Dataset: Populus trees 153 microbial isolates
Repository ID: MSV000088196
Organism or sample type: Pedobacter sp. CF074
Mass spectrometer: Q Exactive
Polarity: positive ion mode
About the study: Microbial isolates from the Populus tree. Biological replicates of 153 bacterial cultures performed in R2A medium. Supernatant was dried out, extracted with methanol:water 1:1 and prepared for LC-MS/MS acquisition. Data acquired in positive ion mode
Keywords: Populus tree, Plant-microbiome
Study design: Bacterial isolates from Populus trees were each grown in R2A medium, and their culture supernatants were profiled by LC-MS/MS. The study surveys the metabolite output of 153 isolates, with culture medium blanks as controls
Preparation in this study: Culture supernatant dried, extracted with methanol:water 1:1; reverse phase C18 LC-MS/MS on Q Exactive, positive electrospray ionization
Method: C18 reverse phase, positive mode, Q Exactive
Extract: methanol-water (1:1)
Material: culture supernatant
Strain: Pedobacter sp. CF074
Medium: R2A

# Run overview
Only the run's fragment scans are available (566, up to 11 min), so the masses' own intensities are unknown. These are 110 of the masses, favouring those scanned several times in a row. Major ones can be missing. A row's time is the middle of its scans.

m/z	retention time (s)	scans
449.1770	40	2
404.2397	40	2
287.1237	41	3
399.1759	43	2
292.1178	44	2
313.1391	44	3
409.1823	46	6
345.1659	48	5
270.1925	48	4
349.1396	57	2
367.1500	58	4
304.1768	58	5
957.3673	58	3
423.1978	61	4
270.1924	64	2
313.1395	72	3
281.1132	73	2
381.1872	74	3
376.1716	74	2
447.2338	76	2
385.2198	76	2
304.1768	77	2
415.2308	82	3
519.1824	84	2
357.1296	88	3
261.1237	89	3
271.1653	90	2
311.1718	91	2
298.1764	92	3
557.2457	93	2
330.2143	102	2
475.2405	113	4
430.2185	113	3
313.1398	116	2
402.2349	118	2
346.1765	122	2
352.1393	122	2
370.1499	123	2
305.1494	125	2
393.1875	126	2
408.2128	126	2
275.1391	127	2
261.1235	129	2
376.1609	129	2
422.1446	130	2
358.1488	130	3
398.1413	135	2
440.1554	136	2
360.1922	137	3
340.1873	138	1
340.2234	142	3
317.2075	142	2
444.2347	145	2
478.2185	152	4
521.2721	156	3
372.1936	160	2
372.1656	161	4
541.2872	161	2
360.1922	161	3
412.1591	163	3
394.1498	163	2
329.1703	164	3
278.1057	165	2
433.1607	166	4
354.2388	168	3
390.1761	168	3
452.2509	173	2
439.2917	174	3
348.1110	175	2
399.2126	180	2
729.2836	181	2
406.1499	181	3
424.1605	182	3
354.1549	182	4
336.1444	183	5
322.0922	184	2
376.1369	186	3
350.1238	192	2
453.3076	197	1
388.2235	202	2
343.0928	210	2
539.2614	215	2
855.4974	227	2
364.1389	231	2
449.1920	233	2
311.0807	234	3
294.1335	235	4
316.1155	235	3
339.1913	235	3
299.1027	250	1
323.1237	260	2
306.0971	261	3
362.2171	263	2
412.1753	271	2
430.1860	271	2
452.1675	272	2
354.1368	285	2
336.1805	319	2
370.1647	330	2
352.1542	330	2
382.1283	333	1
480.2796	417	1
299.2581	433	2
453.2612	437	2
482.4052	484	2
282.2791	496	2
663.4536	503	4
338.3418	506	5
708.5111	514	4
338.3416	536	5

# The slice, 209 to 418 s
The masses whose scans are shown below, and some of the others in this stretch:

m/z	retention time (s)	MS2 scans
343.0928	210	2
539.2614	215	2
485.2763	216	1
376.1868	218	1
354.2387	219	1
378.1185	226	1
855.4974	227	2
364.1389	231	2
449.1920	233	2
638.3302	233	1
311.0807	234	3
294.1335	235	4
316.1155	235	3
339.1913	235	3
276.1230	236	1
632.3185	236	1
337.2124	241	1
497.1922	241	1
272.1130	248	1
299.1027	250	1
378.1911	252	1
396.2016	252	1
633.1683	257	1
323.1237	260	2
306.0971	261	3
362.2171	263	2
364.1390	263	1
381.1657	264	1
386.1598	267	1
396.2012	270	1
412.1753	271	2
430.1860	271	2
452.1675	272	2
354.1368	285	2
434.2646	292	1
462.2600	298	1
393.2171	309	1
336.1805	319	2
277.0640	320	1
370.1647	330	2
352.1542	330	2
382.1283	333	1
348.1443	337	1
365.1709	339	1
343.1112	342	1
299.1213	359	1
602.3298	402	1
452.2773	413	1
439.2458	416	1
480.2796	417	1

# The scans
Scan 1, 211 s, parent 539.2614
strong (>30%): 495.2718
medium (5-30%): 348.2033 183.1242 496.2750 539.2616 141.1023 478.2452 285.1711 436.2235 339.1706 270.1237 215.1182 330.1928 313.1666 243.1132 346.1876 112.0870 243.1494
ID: Likely formula C27H34N6O6 ([M+H]+, ion C27H35N6O6+). Estimated probability 0.95. Class: Carboxylic acids and derivatives.
Peaks: 112.0870 = C5H10N3+; 141.1023 = C7H13N2O+; 183.1242 = C8H15N4O+; 215.1182 = C13H15N2O+; 243.1132 = C14H15N2O2+; 243.1494 = C15H19N2O+; 270.1237 = C15H16N3O2+; 285.1711 = C16H21N4O+; 313.1666 = C17H21N4O2+; 330.1928 = C17H24N5O2+; 339.1706 = C20H23N2O3+; 346.1876 = C17H24N5O3+; 348.2033 = C17H26N5O3+; 436.2235 = C25H30N3O4+; 478.2452 = C26H32N5O4+; 495.2718 = C26H35N6O4+; 539.2616 = C27H35N6O6+ precursor

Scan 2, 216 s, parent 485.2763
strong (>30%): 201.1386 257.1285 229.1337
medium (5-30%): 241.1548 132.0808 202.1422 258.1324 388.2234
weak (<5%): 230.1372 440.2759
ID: Likely formula C26H36N4O5 ([M+H]+, ion C26H37N4O5+). Estimated probability 0.95. Class: Carboxylic acids and derivatives.
Peaks: 132.0808 = C9H10N+; 201.1386 = C13H17N2+; 229.1337 = C14H17N2O+; 241.1548 = C12H21N2O3+; 257.1285 = C15H17N2O2+; 388.2234 = C21H30N3O4+

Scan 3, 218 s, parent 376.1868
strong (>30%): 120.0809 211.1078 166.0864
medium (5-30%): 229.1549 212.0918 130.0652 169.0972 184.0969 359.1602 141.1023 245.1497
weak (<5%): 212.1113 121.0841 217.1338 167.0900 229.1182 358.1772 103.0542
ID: Composition C19H26N3O5+; not identified further. Estimated probability 1.00.
Peaks: 130.0652 = C9H8N+; 141.1023 = C7H13N2O+; 166.0864 = C9H12NO2+; 169.0972 = C8H13N2O2+; 184.0969 = C9H14NO3+; 211.1078 = C10H15N2O3+; 212.0918 = C10H14NO4+; 217.1338 = C13H17N2O+; 229.1549 = C11H21N2O3+; 245.1497 = C11H21N2O4+; 359.1602 = C19H23N2O5+

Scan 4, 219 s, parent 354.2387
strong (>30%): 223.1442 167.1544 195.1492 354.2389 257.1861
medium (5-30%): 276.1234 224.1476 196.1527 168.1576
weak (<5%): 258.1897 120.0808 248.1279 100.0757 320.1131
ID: Likely formula C18H31N3O4 ([M+H]+, ion C18H32N3O4+). Estimated probability 0.92. Class: Carboxylic acids and derivatives.
Peaks: 167.1544 = C10H19N2+; 195.1492 = C11H19N2O+; 223.1442 = C12H19N2O2+; 257.1861 = C13H25N2O3+; 354.2389 = C18H32N3O4+ precursor

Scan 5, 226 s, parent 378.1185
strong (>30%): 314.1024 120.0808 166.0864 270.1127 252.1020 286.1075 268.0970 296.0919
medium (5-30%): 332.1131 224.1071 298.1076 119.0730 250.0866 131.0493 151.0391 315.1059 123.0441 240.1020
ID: Composition C18H20NO8+; not identified further. Estimated probability 1.00. Class: Carboxylic acids and derivatives.
Peaks: 119.0730 = C8H9N+•; 123.0441 = C7H7O2+; 131.0493 = C9H7O+; 151.0391 = C8H7O3+; 166.0864 = C9H12NO2+; 224.1071 = C15H14NO+; 240.1020 = C15H14NO2+; 250.0866 = C16H12NO2+; 252.1020 = C16H14NO2+; 268.0970 = C16H14NO3+; 270.1127 = C16H16NO3+; 286.1075 = C16H16NO4+; 296.0919 = C17H14NO4+; 298.1076 = C17H16NO4+; 314.1024 = C17H16NO5+; 332.1131 = C17H18NO6+

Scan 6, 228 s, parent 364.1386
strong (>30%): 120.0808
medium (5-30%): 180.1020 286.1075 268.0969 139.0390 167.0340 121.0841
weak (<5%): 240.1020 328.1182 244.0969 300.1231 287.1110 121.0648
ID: Likely formula C18H21NO7 ([M+H]+, ion C18H22NO7+). Estimated probability 0.95. Class: Carboxylic acids and derivatives.
Peaks: 139.0390 = C7H7O3+; 167.0340 = C8H7O4+; 180.1020 = C10H14NO2+; 240.1020 = C15H14NO2+; 268.0969 = C16H14NO3+; 286.1075 = C16H16NO4+; 328.1182 = C18H18NO5+

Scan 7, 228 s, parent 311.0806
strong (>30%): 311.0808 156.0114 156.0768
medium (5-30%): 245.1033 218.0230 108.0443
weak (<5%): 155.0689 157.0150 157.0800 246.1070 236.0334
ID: [M+H]+ of Sulfadimethoxine (C12H14N4O4S); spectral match. COc1cc(NS(=O)(=O)c2ccc(N)cc2)nc(OC)n1. Compound class: Benzenoids > Benzene and substituted derivatives.
Peaks: 108.0443 = C6H6NO+; 156.0114 = C6H6NO2S+ (piece *S(=O)(=O)c1ccc(N)cc1); 156.0768 = C6H10N3O2+ (piece *Nc1cc(OC)nc(OC)n1); 218.0230 = C6H8N3O4S+ (piece *S(=O)(=O)Nc1cc(OC)nc(OC)n1); 245.1033 = C12H13N4O2+; 311.0808 = C12H15N4O4S+ precursor

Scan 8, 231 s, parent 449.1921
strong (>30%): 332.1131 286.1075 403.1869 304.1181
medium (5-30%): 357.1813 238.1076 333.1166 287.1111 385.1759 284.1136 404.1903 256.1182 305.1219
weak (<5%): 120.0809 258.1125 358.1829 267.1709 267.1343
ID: Likely formula C22H28N2O8 ([M+H]+, ion C22H29N2O8+). Estimated probability 0.97. Class: Carboxylic acids and derivatives.
Peaks: 238.1076 = C12H16NO4+; 256.1182 = C12H18NO5+; 258.1125 = C15H16NO3+; 284.1136 = C13H18NO6+; 286.1075 = C16H16NO4+; 304.1181 = C16H18NO5+; 332.1131 = C17H18NO6+; 357.1813 = C20H25N2O4+; 385.1759 = C21H25N2O5+; 403.1869 = C21H27N2O6+

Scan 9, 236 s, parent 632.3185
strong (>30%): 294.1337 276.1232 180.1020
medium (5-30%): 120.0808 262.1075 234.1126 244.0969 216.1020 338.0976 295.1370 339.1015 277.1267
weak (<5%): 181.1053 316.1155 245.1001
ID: Tentative formulas, best first: C32H46N3O10+, score 0.14.

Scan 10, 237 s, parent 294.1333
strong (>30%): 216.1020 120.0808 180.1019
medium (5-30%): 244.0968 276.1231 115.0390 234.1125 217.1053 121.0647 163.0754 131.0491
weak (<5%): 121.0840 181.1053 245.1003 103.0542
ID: Composition C15H20NO5+; not identified further. Estimated probability 1.00. Class: Carboxylic acids and derivatives.
Peaks: 115.0390 = C5H7O3+; 121.0647 = C8H9O+; 131.0491 = C9H7O+; 163.0754 = C10H11O2+; 180.1019 = C10H14NO2+; 216.1020 = C13H14NO2+; 234.1125 = C13H16NO3+; 244.0968 = C14H14NO3+; 276.1231 = C15H18NO4+

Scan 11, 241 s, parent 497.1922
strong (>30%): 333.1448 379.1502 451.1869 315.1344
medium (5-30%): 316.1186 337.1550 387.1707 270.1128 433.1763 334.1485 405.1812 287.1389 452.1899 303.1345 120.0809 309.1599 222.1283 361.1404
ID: Composition C26H29N2O8+; not identified further. Estimated probability 0.97. Class: Carboxylic acids and derivatives.
Peaks: 222.1283 = C16H16N+; 270.1128 = C16H16NO3+; 287.1389 = C16H19N2O3+; 303.1345 = C16H19N2O4+; 309.1599 = C19H21N2O2+; 315.1344 = C17H19N2O4+; 316.1186 = C17H18NO5+; 333.1448 = C17H21N2O5+; 337.1550 = C20H21N2O3+; 361.1404 = C18H21N2O6+; 379.1502 = C18H23N2O7+; 387.1707 = C24H23N2O3+; 405.1812 = C24H25N2O4+; 433.1763 = C25H25N2O5+; 451.1869 = C25H27N2O6+

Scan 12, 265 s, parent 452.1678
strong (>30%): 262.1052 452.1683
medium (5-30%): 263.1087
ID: Likely formula C23H27NO7 ([M+Na]+, ion C23H27NNaO7+). Estimated probability 0.93. Class: Carboxylic acids and derivatives. Another ion of the same compound would help confirm this.
Peaks: 262.1052 = C12H17NNaO4+; 452.1683 = C23H27NNaO7+ precursor

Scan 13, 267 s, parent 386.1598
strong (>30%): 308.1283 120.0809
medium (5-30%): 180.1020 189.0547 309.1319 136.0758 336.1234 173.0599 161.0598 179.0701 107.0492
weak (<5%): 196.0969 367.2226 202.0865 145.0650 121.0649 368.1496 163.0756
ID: Composition C21H24NO6+; not identified further. Estimated probability 1.00. Class: Carboxylic acids and derivatives.
Peaks: 107.0492 = C7H7O+; 136.0758 = C8H10NO+; 161.0598 = C10H9O2+; 173.0599 = C11H9O2+; 179.0701 = C10H11O3+; 180.1020 = C10H14NO2+; 189.0547 = C11H9O3+; 196.0969 = C10H14NO3+; 308.1283 = C19H18NO3+; 336.1234 = C20H18NO4+

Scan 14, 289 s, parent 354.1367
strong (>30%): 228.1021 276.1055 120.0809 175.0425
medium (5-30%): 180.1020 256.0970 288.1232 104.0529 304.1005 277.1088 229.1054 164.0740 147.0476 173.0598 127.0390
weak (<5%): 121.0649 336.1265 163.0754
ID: Likely formula C17H23NO5S ([M+H]+, ion C17H24NO5S+). Estimated probability 0.99. Class: Carboxylic acids and derivatives.
Peaks: 104.0529 = C4H10NS+; 121.0649 = C8H9O+; 127.0390 = C6H7O3+; 147.0476 = C6H11O2S+; 164.0740 = C6H14NO2S+; 173.0598 = C11H9O2+; 175.0425 = C7H11O3S+; 180.1020 = C10H14NO2+; 228.1021 = C14H14NO2+; 256.0970 = C15H14NO3+; 276.1055 = C15H18NO2S+; 288.1232 = C16H18NO4+; 304.1005 = C16H18NO3S+

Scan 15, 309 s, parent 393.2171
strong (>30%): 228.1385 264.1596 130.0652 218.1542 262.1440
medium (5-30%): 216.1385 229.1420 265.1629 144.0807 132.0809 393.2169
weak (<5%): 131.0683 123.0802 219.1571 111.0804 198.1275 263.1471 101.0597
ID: Likely formula C24H28N2O3 ([M+H]+, ion C24H29N2O3+). Estimated probability 0.94.
Peaks: 130.0652 = C9H8N+; 132.0809 = C9H10N+; 144.0807 = C10H10N+; 216.1385 = C14H18NO+; 218.1542 = C14H20NO+; 228.1385 = C15H18NO+; 262.1440 = C15H20NO3+; 264.1596 = C15H22NO3+; 393.2169 = C24H29N2O3+ precursor

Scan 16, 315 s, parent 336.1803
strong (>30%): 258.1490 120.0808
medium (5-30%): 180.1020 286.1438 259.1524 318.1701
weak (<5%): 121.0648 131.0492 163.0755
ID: Likely formula C18H25NO5 ([M+H]+, ion C18H26NO5+). Estimated probability 0.99. Class: Carboxylic acids and derivatives.
Peaks: 180.1020 = C10H14NO2+; 258.1490 = C16H20NO2+; 286.1438 = C17H20NO3+; 318.1701 = C18H24NO4+
Chance of each structure for C18H25NO5 [M+H]+: COC(=O)C(Cc1ccccc1)NC(=O)C(CC(=O)O)CC(C)C (in silico): 0.14; not listed: 0.86

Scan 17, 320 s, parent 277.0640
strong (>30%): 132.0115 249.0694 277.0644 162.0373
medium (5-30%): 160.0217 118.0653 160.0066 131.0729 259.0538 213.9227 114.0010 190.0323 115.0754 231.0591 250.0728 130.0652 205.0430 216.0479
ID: Composition C13H13N2O3S+; not identified further. Estimated probability 0.99.
Peaks: 114.0010 = C4H4NOS+; 118.0653 = C8H8N+; 130.0652 = C9H8N+; 131.0729 = C9H9N+•; 132.0115 = C4H6NO2S+; 160.0066 = C5H6NO3S+; 160.0217 = C9H6NS+; 162.0373 = C9H8NS+; 190.0323 = C10H8NOS+; 205.0430 = C10H9N2OS+; 216.0479 = C12H10NOS+; 231.0591 = C12H11N2OS+; 249.0694 = C12H13N2O2S+; 259.0538 = C13H11N2O2S+; 277.0644 = C13H13N2O3S+ precursor

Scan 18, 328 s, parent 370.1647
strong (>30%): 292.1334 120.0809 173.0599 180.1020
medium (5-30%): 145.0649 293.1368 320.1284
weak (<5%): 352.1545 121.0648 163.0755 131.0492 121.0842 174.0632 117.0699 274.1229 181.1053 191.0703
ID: Composition C21H24NO5+; not identified further. Estimated probability 1.00. Class: Carboxylic acids and derivatives.
Peaks: 145.0649 = C10H9O+; 173.0599 = C11H9O2+; 180.1020 = C10H14NO2+; 292.1334 = C19H18NO2+; 320.1284 = C20H18NO3+; 352.1545 = C21H22NO4+

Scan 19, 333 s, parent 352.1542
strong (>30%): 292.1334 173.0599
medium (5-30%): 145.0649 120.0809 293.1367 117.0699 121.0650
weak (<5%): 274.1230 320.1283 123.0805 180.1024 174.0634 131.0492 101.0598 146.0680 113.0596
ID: Composition C21H22NO4+; not identified further. Estimated probability 0.93. Class: Carboxylic acids and derivatives.
Peaks: 117.0699 = C9H9+; 121.0650 = C8H9O+; 123.0805 = C8H11O+; 145.0649 = C10H9O+; 173.0599 = C11H9O2+; 180.1024 = C10H14NO2+; 274.1230 = C19H16NO+; 292.1334 = C19H18NO2+; 320.1283 = C20H18NO3+

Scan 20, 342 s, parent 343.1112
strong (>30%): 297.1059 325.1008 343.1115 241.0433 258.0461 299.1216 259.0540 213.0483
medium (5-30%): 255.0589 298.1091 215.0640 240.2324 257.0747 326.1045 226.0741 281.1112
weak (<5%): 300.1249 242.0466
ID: Likely formula C18H18N2O3S ([M+H]+, ion C18H19N2O3S+). Estimated probability 0.98.
Peaks: 213.0483 = C12H9N2S+; 215.0640 = C12H11N2S+; 241.0433 = C13H9N2OS+; 255.0589 = C14H11N2OS+; 257.0747 = C14H13N2OS+; 258.0461 = C13H10N2O2S+•; 259.0540 = C13H11N2O2S+; 281.1112 = C17H17N2S+; 297.1059 = C17H17N2OS+; 299.1216 = C17H19N2OS+; 325.1008 = C18H17N2O2S+; 343.1115 = C18H19N2O3S+ precursor

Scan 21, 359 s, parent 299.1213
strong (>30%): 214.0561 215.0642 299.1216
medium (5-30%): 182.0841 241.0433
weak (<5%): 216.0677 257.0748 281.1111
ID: Likely formula C17H18N2OS ([M+H]+, ion C17H19N2OS+). Estimated probability 0.95.
Peaks: 182.0841 = C12H10N2+•; 214.0561 = C12H10N2S+•; 215.0642 = C12H11N2S+; 241.0433 = C13H9N2OS+; 299.1216 = C17H19N2OS+ precursor

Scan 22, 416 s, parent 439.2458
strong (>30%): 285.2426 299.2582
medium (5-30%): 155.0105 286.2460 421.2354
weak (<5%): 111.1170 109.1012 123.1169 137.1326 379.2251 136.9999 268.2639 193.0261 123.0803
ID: Best ion formula, uncertain: C20H40O8P+. Estimated probability 0.76.
Peaks: 111.1170 = C8H15+; 155.0105 = C3H8O5P+; 285.2426 = C17H33O3+; 299.2582 = C18H35O3+; 421.2354 = C20H38O7P+

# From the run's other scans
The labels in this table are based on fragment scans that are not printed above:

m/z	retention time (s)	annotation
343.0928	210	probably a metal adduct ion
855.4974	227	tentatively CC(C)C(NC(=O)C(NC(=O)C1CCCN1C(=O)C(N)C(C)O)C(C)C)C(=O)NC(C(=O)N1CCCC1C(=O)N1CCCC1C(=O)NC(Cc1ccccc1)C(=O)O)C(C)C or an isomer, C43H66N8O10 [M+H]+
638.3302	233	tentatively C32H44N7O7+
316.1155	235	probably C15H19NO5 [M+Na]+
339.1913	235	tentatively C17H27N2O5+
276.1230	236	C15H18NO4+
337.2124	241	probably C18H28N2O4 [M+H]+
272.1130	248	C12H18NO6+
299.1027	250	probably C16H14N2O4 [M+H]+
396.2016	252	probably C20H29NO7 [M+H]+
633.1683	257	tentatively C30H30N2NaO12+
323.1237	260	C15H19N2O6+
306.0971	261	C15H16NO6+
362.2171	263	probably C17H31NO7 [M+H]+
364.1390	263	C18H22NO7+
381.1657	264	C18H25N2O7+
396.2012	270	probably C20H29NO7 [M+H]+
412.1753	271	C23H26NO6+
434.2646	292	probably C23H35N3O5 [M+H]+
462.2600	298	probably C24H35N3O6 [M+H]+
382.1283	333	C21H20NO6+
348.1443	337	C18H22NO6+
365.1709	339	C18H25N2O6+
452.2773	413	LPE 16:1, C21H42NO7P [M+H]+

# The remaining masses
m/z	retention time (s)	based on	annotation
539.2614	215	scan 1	probably C27H34N6O6 [M+H]+
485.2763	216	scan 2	probably C26H36N4O5 [M+H]+
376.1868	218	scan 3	C19H26N3O5+
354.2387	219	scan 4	probably C18H31N3O4 [M+H]+
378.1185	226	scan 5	C18H20NO8+
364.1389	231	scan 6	probably C18H21NO7 [M+H]+
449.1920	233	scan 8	probably C22H28N2O8 [M+H]+
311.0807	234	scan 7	putatively Sulfadimethoxine, C12H14N4O4S [M+H]+, often an added standard
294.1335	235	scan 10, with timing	probably [M+H]+ of the molecule that gives 316.1155 (C15H19NO5)
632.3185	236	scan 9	no label
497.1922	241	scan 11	C26H29N2O8+
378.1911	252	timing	probably [M+H-H2O]+ of the molecule that gives 396.2016 (C20H29NO7)
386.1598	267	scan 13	C21H24NO6+
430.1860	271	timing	probably [M+H]+ of the molecule that gives 452.1675 (C23H27NO7)
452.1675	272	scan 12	probably C23H27NO7 [M+Na]+
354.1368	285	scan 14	probably C17H23NO5S [M+H]+
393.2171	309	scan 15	probably C24H28N2O3 [M+H]+
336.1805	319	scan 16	probably C18H25NO5 [M+H]+
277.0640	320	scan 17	C13H13N2O3S+
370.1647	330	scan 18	C21H24NO5+
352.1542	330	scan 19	C21H22NO4+
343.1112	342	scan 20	probably C18H18N2O3S [M+H]+
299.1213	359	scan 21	probably C17H18N2OS [M+H]+
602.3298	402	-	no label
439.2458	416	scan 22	tentatively C20H40O8P+
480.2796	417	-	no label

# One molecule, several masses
- At 235 s, 2 masses probably come from one molecule, C15H19NO5: 316.1155 [M+Na]+ and 294.1335 [M+H]+.
- At 252 s, 2 masses probably come from one molecule, C20H29NO7: 396.2016 [M+H]+ and 378.1911 [M+H-H2O]+.
- At 272 s, 2 masses probably come from one molecule, C23H27NO7: 452.1675 [M+Na]+ and 430.1860 [M+H]+.